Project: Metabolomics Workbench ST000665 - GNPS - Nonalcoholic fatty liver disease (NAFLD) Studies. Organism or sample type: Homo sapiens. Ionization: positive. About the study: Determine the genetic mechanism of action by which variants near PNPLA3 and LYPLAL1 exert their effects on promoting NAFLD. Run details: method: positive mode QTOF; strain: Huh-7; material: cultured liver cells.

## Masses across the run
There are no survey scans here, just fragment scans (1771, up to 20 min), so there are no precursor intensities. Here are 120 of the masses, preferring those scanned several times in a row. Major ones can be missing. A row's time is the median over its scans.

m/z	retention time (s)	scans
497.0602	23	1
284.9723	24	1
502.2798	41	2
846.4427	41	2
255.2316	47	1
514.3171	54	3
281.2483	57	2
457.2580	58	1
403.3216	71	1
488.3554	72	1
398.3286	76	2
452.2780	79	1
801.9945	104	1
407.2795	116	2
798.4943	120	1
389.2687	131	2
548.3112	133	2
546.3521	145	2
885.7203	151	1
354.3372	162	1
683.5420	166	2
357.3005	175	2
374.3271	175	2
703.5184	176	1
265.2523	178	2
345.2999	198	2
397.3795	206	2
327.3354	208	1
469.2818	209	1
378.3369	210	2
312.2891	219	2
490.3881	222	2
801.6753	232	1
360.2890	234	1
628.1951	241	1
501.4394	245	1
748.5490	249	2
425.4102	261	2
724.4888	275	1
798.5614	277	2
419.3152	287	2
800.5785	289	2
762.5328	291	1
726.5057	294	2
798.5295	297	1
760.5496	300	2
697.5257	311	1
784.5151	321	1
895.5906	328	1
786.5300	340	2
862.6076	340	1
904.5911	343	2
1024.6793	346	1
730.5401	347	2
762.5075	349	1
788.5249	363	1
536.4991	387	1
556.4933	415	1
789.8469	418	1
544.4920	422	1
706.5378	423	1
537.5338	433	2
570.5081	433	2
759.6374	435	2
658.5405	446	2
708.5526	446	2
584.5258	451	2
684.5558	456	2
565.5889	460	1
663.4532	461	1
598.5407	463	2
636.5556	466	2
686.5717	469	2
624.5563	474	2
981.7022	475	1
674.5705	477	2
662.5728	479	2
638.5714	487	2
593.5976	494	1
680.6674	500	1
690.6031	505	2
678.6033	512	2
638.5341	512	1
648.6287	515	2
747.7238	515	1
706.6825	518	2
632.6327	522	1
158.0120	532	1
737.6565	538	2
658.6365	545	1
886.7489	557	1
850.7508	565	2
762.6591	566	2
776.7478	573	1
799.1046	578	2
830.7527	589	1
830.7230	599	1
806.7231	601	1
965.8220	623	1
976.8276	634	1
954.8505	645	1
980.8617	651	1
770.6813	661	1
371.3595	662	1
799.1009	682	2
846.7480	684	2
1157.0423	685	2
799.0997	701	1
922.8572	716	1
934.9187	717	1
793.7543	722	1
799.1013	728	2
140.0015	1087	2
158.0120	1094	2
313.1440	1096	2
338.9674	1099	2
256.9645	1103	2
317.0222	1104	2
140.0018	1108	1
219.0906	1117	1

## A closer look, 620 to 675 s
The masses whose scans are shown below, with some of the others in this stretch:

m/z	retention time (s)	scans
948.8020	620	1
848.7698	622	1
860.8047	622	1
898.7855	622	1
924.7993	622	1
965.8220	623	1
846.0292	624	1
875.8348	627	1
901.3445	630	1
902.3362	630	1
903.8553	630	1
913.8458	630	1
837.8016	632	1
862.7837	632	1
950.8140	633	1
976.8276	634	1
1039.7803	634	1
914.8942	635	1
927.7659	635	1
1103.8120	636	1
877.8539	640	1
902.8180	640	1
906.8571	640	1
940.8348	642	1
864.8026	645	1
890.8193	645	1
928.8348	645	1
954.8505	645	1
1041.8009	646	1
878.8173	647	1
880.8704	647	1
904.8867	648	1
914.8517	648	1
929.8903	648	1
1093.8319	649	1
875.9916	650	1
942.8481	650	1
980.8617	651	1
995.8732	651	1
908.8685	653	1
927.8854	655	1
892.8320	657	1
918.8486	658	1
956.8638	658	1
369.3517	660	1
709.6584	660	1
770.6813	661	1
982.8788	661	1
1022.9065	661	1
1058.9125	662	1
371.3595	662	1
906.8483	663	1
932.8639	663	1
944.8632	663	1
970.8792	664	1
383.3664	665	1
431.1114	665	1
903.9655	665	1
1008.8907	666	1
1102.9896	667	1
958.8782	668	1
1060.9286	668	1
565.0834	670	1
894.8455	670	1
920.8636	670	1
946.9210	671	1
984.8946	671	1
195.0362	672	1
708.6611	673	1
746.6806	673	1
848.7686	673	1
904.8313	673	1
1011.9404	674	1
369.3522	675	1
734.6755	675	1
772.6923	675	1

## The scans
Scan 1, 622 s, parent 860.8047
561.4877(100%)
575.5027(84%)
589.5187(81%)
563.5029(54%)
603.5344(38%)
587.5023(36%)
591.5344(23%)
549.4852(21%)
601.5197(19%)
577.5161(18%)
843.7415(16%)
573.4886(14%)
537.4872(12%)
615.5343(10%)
Best ion formula, uncertain: C55H106NO5+.
Peak assignments: 537.4872: C34H65O4+; 549.4852: C35H65O4+; 561.4877: C36H65O4+; 563.5029: C36H67O4+; 575.5027: C37H67O4+; 577.5161: C37H69O4+; 589.5187: C38H69O4+; 591.5344: C38H71O4+; 603.5344: C39H71O4+

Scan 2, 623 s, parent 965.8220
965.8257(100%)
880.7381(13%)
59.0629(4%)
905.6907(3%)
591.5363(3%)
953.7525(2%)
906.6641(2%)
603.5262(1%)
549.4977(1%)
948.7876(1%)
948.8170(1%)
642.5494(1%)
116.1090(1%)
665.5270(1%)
Best ion formula, uncertain: C61H109N2O6+. This ion alone may not settle the call.
Peak assignments: 549.4977: C34H65N2O3+; 591.5363: C38H71O4+; 603.5262: C41H67N2O+; 642.5494: C41H72NO4+; 665.5270: C42H69N2O4+; 880.7381: C56H98NO6+ (C5H11N lost); 965.8257: C61H109N2O6+ precursor

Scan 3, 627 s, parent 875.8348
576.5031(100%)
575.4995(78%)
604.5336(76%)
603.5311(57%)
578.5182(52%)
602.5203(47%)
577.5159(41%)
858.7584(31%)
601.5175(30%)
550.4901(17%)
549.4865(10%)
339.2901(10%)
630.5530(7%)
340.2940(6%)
Best ion formula, uncertain: C57H109O5+. The selected precursor is its M+2 isotope peak.

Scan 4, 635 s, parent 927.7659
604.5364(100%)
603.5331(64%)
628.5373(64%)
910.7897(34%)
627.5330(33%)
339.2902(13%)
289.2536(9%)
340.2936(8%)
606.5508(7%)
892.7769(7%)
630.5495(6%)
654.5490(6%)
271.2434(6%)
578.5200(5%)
Best ion formula, uncertain: C56H104NaO8+. This ion alone may not settle the call.
Peak assignments: 271.2434: C20H31+; 289.2536: C20H33O+; 339.2902: C21H39O3+

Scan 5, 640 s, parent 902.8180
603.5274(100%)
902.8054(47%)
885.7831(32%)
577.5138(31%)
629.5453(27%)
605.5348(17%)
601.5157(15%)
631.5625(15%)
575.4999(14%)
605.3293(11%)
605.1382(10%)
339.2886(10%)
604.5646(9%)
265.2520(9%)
The ion is C57H108NO6+. A better scan would help confirm this.

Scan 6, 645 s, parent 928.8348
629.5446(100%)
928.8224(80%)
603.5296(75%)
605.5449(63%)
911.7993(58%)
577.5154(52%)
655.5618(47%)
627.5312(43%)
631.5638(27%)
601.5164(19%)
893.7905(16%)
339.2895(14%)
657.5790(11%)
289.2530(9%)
The ion is C59H110NO6+. A better scan would help confirm this.

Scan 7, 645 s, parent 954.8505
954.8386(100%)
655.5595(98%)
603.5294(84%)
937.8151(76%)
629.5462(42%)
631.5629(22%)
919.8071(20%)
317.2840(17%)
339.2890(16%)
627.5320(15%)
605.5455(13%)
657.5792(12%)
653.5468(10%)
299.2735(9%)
The ion is C61H112NO6+.

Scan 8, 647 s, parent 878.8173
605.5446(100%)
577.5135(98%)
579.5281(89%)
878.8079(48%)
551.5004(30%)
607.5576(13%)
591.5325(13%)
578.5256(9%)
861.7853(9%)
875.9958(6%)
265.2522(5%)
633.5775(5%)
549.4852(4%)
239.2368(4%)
The ion is C55H108NO6+. A better scan would help confirm this.

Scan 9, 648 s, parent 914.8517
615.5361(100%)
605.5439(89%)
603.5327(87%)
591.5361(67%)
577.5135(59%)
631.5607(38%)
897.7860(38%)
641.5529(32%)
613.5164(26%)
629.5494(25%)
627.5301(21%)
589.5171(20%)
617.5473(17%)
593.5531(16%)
Best ion formula, uncertain: C59H112NO5+.
Peak assignments: 589.5171: C38H69O4+; 591.5361: C38H71O4+; 593.5531: C38H73O4+; 603.5327: C39H71O4+; 615.5361: C40H71O4+; 617.5473: C40H73O4+; 629.5494: C41H73O4+

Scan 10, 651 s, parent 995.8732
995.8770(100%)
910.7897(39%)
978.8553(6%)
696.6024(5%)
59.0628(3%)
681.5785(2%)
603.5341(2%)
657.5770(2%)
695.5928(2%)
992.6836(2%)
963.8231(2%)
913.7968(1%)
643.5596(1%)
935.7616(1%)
Best ion formula, uncertain: C63H115N2O6+. This ion alone may not settle the call.
Peak assignments: 657.5770: C38H77N2O6+; 695.5928: C41H79N2O6+; 910.7897: C58H104NO6+ (C5H11N lost); 978.8553: C63H112NO6+ (NH3 lost); 995.8770: C63H115N2O6+ precursor

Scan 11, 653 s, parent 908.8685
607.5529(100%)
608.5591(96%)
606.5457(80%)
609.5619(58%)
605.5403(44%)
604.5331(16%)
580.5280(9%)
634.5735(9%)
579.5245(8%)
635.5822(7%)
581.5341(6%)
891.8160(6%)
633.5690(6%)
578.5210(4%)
The ion is C57H114NO6+.

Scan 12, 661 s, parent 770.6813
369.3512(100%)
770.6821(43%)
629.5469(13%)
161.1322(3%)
A weak lead: CE 26:6, C53H84O2, [M+NH4]+.
Peak assignments: 369.3512: C27H45+; 770.6821: C53H88NO2+ precursor

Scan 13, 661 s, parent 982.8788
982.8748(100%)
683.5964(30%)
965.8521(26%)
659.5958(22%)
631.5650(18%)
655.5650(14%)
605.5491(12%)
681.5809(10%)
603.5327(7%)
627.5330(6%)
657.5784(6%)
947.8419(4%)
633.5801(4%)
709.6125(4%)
Lipid: TG 60:5 (C63H112O6, [M+NH4]+). Sum composition; the individual chains are not resolved.
Peak assignments: 603.5327: C39H71O4+; 605.5491: C39H73O4+; 627.5330: C41H71O4+; 631.5650: C41H75O4+; 633.5801: C41H77O4+; 655.5650: C43H75O4+; 657.5784: C43H77O4+; 659.5958: C43H79O4+; 681.5809: C45H77O4+; 683.5964: C45H79O4+; 709.6125: C47H81O4+; 947.8419: C63H111O5+ (H2O + NH3 lost); 965.8521: C63H113O6+ (NH3 lost); 982.8748: C63H116NO6+ precursor

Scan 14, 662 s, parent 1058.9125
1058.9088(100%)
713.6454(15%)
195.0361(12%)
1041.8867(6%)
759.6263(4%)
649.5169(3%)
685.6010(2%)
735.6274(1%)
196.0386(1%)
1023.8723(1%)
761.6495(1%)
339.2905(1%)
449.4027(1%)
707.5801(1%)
Likely formula C69H116O6 ([M+NH4]+, ion C69H120NO6+). Class: Glycerolipids.
Peak assignments: 339.2905: C21H39O3+; 649.5169: C43H69O4+; 685.6010: C44H79NO4+•; 713.6454: C47H85O4+; 735.6274: C49H83O4+; 759.6263: C51H83O4+; 761.6495: C51H85O4+; 1023.8723: C69H115O5+ (H2O + NH3 lost); 1041.8867: C69H117O6+ (NH3 lost); 1058.9088: C69H120NO6+ precursor

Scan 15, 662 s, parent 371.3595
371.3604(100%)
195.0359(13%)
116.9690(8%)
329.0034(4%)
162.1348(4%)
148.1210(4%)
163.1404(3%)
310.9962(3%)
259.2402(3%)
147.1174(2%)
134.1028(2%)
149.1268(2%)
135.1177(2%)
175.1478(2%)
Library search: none. No formula scored well. Small ions: 147.1174 C11H15+, 135.1177 C10H15+.

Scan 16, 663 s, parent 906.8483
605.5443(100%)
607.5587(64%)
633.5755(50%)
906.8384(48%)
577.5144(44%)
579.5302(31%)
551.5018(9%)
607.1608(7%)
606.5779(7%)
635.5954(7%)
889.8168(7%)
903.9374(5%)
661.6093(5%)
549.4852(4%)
Lipid: TG 54:1 (C57H108O6, [M+NH4]+).
Peak assignments: 549.4852: C35H65O4+; 551.5018: C35H67O4+; 635.5954: C41H79O4+

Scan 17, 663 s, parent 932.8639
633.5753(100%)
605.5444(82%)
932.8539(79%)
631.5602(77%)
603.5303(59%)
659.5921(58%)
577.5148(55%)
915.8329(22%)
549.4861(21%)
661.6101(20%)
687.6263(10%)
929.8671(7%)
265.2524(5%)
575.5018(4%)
[M+NH4]+ of TG 56:2, C59H110O6 (rule-based lipid annotation).
Peak assignments: 265.2524: C18H33O+; 549.4861: C35H65O4+; 575.5018: C37H67O4+; 661.6101: C43H81O4+; 687.6263: C45H83O4+; 915.8329: C59H111O6+ (NH3 lost)

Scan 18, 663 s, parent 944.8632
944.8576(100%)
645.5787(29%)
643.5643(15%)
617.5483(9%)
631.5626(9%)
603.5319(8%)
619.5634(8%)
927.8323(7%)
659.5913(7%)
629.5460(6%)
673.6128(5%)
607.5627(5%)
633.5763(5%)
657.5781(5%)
Precursor ion composition C60H114NO6+; no structure assigned.
Peak assignments: 603.5319: C39H71O4+; 617.5483: C40H73O4+; 619.5634: C40H75O4+; 631.5626: C41H75O4+; 643.5643: C42H75O4+; 645.5787: C42H77O4+; 657.5781: C43H77O4+; 673.6128: C44H81O4+; 944.8576: C60H114NO6+ precursor

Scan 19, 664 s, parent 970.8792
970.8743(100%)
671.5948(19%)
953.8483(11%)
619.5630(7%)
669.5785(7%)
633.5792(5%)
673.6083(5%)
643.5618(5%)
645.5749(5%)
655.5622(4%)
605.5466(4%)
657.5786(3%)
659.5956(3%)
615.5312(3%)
Lipid: TG 59:4 (C62H112O6, [M+NH4]+). Sum composition; the individual chains are not resolved.
Peak assignments: 619.5630: C40H75O4+; 633.5792: C41H77O4+; 657.5786: C43H77O4+; 659.5956: C43H79O4+; 669.5785: C44H77O4+; 671.5948: C44H79O4+; 953.8483: C62H113O6+ (NH3 lost); 970.8743: C62H116NO6+ precursor

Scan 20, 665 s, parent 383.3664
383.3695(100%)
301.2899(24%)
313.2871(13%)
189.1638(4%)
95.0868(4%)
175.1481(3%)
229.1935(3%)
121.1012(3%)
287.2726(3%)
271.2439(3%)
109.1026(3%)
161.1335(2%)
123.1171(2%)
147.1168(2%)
The ion is C28H47+.
Peak assignments: 121.1012: C9H13+; 123.1171: C9H15+; 147.1168: C11H15+; 161.1335: C12H17+; 175.1481: C13H19+; 189.1638: C14H21+ (C14H26 lost); 271.2439: C20H31+ (C8H16 lost); 287.2726: C21H35+ (C7H12 lost); 301.2899: C22H37+ (C6H10 lost); 383.3695: C28H47+ precursor

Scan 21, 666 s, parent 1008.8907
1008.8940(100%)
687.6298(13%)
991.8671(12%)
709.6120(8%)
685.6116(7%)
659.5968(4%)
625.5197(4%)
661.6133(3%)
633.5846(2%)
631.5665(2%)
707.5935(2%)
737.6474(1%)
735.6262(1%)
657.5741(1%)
Lipid: TG 62:6 (C65H114O6, [M+NH4]+). Only the total of carbons and double bonds is known.
Peak assignments: 625.5197: C41H69O4+; 631.5665: C41H75O4+; 633.5846: C41H77O4+; 659.5968: C43H79O4+; 661.6133: C43H81O4+; 685.6116: C45H81O4+; 687.6298: C45H83O4+; 707.5935: C47H79O4+; 709.6120: C47H81O4+; 735.6262: C49H83O4+; 737.6474: C49H85O4+; 991.8671: C65H115O6+ (NH3 lost); 1008.8940: C65H118NO6+ precursor

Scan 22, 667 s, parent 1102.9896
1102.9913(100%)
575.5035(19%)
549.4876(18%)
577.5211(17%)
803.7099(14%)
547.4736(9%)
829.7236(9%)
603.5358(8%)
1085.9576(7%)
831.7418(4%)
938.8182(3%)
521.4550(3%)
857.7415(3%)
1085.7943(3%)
Best ion formula, uncertain: C69H132NO8+.

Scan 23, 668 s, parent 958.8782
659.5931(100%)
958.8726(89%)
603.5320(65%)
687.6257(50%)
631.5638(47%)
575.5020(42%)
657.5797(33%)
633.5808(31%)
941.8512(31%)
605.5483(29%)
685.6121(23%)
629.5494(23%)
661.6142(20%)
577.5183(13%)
triacylglycerol; TG 58:3; C61H112O6; [M+NH4]+. Only the total of carbons and double bonds is known.
Peak assignments: 575.5020: C37H67O4+; 577.5183: C37H69O4+; 603.5320: C39H71O4+; 605.5483: C39H73O4+; 629.5494: C41H73O4+; 631.5638: C41H75O4+; 633.5808: C41H77O4+; 657.5797: C43H77O4+; 661.6142: C43H81O4+; 685.6121: C45H81O4+; 687.6257: C45H83O4+; 941.8512: C61H113O6+ (NH3 lost); 958.8726: C61H116NO6+ precursor

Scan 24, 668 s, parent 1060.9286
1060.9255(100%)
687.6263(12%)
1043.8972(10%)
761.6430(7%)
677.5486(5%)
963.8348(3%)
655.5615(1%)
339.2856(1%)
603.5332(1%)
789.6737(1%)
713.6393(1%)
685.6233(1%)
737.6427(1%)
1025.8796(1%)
Likely formula C69H118O6 ([M+NH4]+, ion C69H122NO6+). Class: Glycerolipids.
Peak assignments: 603.5332: C39H71O4+; 677.5486: C45H73O4+; 687.6263: C45H83O4+; 737.6427: C49H85O4+; 761.6430: C51H85O4+; 789.6737: C53H89O4+; 963.8348: C63H111O6+ (C6H11N lost); 1043.8972: C69H119O6+ (NH3 lost); 1060.9255: C69H122NO6+ precursor

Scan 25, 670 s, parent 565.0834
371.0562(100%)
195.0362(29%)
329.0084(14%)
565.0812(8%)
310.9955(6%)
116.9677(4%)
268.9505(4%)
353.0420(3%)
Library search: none. Candidate ion formulas, none certain: C27H22N2O8PS+, score 0.13.

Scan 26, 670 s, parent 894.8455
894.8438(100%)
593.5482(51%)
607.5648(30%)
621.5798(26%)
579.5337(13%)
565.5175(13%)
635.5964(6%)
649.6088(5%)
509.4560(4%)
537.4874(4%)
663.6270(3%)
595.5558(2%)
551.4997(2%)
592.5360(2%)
Lipid: TG 53:0 (C56H108O6, [M+NH4]+). Sum composition; the individual chains are not resolved.
Peak assignments: 509.4560: C32H61O4+; 537.4874: C34H65O4+; 565.5175: C36H69O4+; 579.5337: C37H71O4+; 593.5482: C38H73O4+; 607.5648: C39H75O4+; 621.5798: C40H77O4+; 635.5964: C41H79O4+; 663.6270: C43H83O4+; 894.8438: C56H112NO6+ precursor

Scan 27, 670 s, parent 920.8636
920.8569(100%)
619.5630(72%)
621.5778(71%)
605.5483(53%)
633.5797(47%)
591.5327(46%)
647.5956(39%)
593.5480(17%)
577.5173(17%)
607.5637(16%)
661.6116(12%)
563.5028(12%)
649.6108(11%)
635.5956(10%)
[M+NH4]+ of TG 55:1, C58H110O6 (rule-based lipid annotation). Only the total of carbons and double bonds is known.
Peak assignments: 563.5028: C36H67O4+; 577.5173: C37H69O4+; 591.5327: C38H71O4+; 593.5480: C38H73O4+; 605.5483: C39H73O4+; 607.5637: C39H75O4+; 619.5630: C40H75O4+; 633.5797: C41H77O4+; 635.5956: C41H79O4+; 647.5956: C42H79O4+; 649.6108: C42H81O4+; 661.6116: C43H81O4+; 920.8569: C58H114NO6+ precursor

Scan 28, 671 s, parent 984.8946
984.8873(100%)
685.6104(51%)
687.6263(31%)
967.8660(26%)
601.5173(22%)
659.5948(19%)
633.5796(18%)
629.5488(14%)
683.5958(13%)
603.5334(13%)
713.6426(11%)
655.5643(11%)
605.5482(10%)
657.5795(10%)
triacylglycerol; TG 60:4; C63H114O6; [M+NH4]+. Only the total of carbons and double bonds is known.
Peak assignments: 601.5173: C39H69O4+; 603.5334: C39H71O4+; 605.5482: C39H73O4+; 629.5488: C41H73O4+; 633.5796: C41H77O4+; 655.5643: C43H75O4+; 657.5795: C43H77O4+; 659.5948: C43H79O4+; 683.5958: C45H79O4+; 685.6104: C45H81O4+; 687.6263: C45H83O4+; 713.6426: C47H85O4+; 967.8660: C63H115O6+ (NH3 lost); 984.8873: C63H118NO6+ precursor

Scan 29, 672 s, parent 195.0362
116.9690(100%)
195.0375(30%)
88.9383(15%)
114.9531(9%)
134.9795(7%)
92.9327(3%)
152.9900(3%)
Reads as inorganic or metal-containing ion.

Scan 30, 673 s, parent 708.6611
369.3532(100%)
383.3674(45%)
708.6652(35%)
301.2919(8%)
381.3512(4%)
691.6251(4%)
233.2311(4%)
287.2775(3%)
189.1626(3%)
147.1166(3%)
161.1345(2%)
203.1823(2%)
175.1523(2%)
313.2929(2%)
cholesteryl ester; CE 21:2; C48H82O2; [M+NH4]+. Double-bond position and branching are not determined.
Peak assignments: 369.3532: C27H45+; 381.3512: C28H45+; 383.3674: C28H47+; 708.6652: C48H86NO2+ precursor

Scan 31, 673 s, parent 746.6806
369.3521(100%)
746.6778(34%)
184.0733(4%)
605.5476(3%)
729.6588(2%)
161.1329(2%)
Level 3: CE 24:4 | C51H84O2 | [M+NH4]+.
Peak assignments: 369.3521: C27H45+; 746.6778: C51H88NO2+ precursor

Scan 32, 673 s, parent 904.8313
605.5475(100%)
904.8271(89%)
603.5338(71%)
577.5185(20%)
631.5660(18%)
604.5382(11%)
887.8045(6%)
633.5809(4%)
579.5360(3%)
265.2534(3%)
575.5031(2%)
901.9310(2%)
Lipid: TG 54:2 (C57H106O6, [M+NH4]+).
Peak assignments: 577.5185: C37H69O4+; 603.5338: C39H71O4+; 605.5475: C39H73O4+; 631.5660: C41H75O4+; 633.5809: C41H77O4+; 887.8045: C57H107O6+ (NH3 lost); 904.8271: C57H110NO6+ precursor

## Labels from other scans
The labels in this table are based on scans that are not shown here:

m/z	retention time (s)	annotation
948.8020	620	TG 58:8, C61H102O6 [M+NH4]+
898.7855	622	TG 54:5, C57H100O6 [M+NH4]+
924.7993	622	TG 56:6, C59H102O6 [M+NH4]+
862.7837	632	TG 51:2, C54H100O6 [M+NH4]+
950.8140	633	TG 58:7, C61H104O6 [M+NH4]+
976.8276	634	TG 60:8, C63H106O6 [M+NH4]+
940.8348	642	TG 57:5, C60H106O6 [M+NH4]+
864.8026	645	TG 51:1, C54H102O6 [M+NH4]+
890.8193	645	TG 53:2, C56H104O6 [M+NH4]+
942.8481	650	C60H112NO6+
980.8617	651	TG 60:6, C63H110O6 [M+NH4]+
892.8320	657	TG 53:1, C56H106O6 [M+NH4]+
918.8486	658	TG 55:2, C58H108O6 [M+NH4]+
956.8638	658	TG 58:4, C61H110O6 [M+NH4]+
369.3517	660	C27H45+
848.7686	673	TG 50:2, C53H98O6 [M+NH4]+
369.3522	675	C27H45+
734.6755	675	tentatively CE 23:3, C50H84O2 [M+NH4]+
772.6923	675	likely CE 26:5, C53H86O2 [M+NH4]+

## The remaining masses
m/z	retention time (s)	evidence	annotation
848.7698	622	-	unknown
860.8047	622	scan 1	tentatively C55H106NO5+
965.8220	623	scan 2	tentatively C61H109N2O6+
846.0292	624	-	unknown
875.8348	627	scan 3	perhaps an isotope peak of C57H109O5+
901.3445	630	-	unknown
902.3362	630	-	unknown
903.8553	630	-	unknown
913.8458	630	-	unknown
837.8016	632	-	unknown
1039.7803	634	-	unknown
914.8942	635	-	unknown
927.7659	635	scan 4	tentatively C56H104NaO8+
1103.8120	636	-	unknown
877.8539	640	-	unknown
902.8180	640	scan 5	probably C57H108NO6+
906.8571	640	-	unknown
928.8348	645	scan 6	probably C59H110NO6+
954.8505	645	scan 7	probably C61H112NO6+
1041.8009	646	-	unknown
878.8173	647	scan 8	probably C55H108NO6+
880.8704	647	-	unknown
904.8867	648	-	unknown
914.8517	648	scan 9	tentatively C59H112NO5+
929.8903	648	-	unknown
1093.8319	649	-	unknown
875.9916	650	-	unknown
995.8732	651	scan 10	tentatively C63H115N2O6+
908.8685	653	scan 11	probably C57H114NO6+
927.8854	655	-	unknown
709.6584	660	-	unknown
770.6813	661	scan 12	tentatively CE 26:6, C53H84O2 [M+NH4]+
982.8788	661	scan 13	TG 60:5, C63H112O6 [M+NH4]+
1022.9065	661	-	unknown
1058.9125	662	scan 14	probably C69H116O6 [M+NH4]+
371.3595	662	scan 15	unknown
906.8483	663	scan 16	TG 54:1, C57H108O6 [M+NH4]+
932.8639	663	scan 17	TG 56:2, C59H110O6 [M+NH4]+
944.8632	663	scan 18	C60H114NO6+
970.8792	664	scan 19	TG 59:4, C62H112O6 [M+NH4]+
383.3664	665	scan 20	C28H47+
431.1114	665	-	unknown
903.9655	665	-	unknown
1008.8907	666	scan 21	TG 62:6, C65H114O6 [M+NH4]+
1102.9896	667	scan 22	tentatively C69H132NO8+
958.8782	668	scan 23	TG 58:3, C61H112O6 [M+NH4]+
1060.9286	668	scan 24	probably C69H118O6 [M+NH4]+
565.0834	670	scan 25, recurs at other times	unknown (perhaps background, or a peak's tail)
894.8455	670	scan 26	TG 53:0, C56H108O6 [M+NH4]+
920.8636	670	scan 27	TG 55:1, C58H110O6 [M+NH4]+
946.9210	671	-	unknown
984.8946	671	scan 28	TG 60:4, C63H114O6 [M+NH4]+
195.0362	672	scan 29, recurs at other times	probably an inorganic or metal-containing ion (perhaps background, or a peak's tail)
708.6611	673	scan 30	CE 21:2, C48H82O2 [M+NH4]+
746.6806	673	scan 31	CE 24:4, C51H84O2 [M+NH4]+
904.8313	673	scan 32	TG 54:2, C57H106O6 [M+NH4]+
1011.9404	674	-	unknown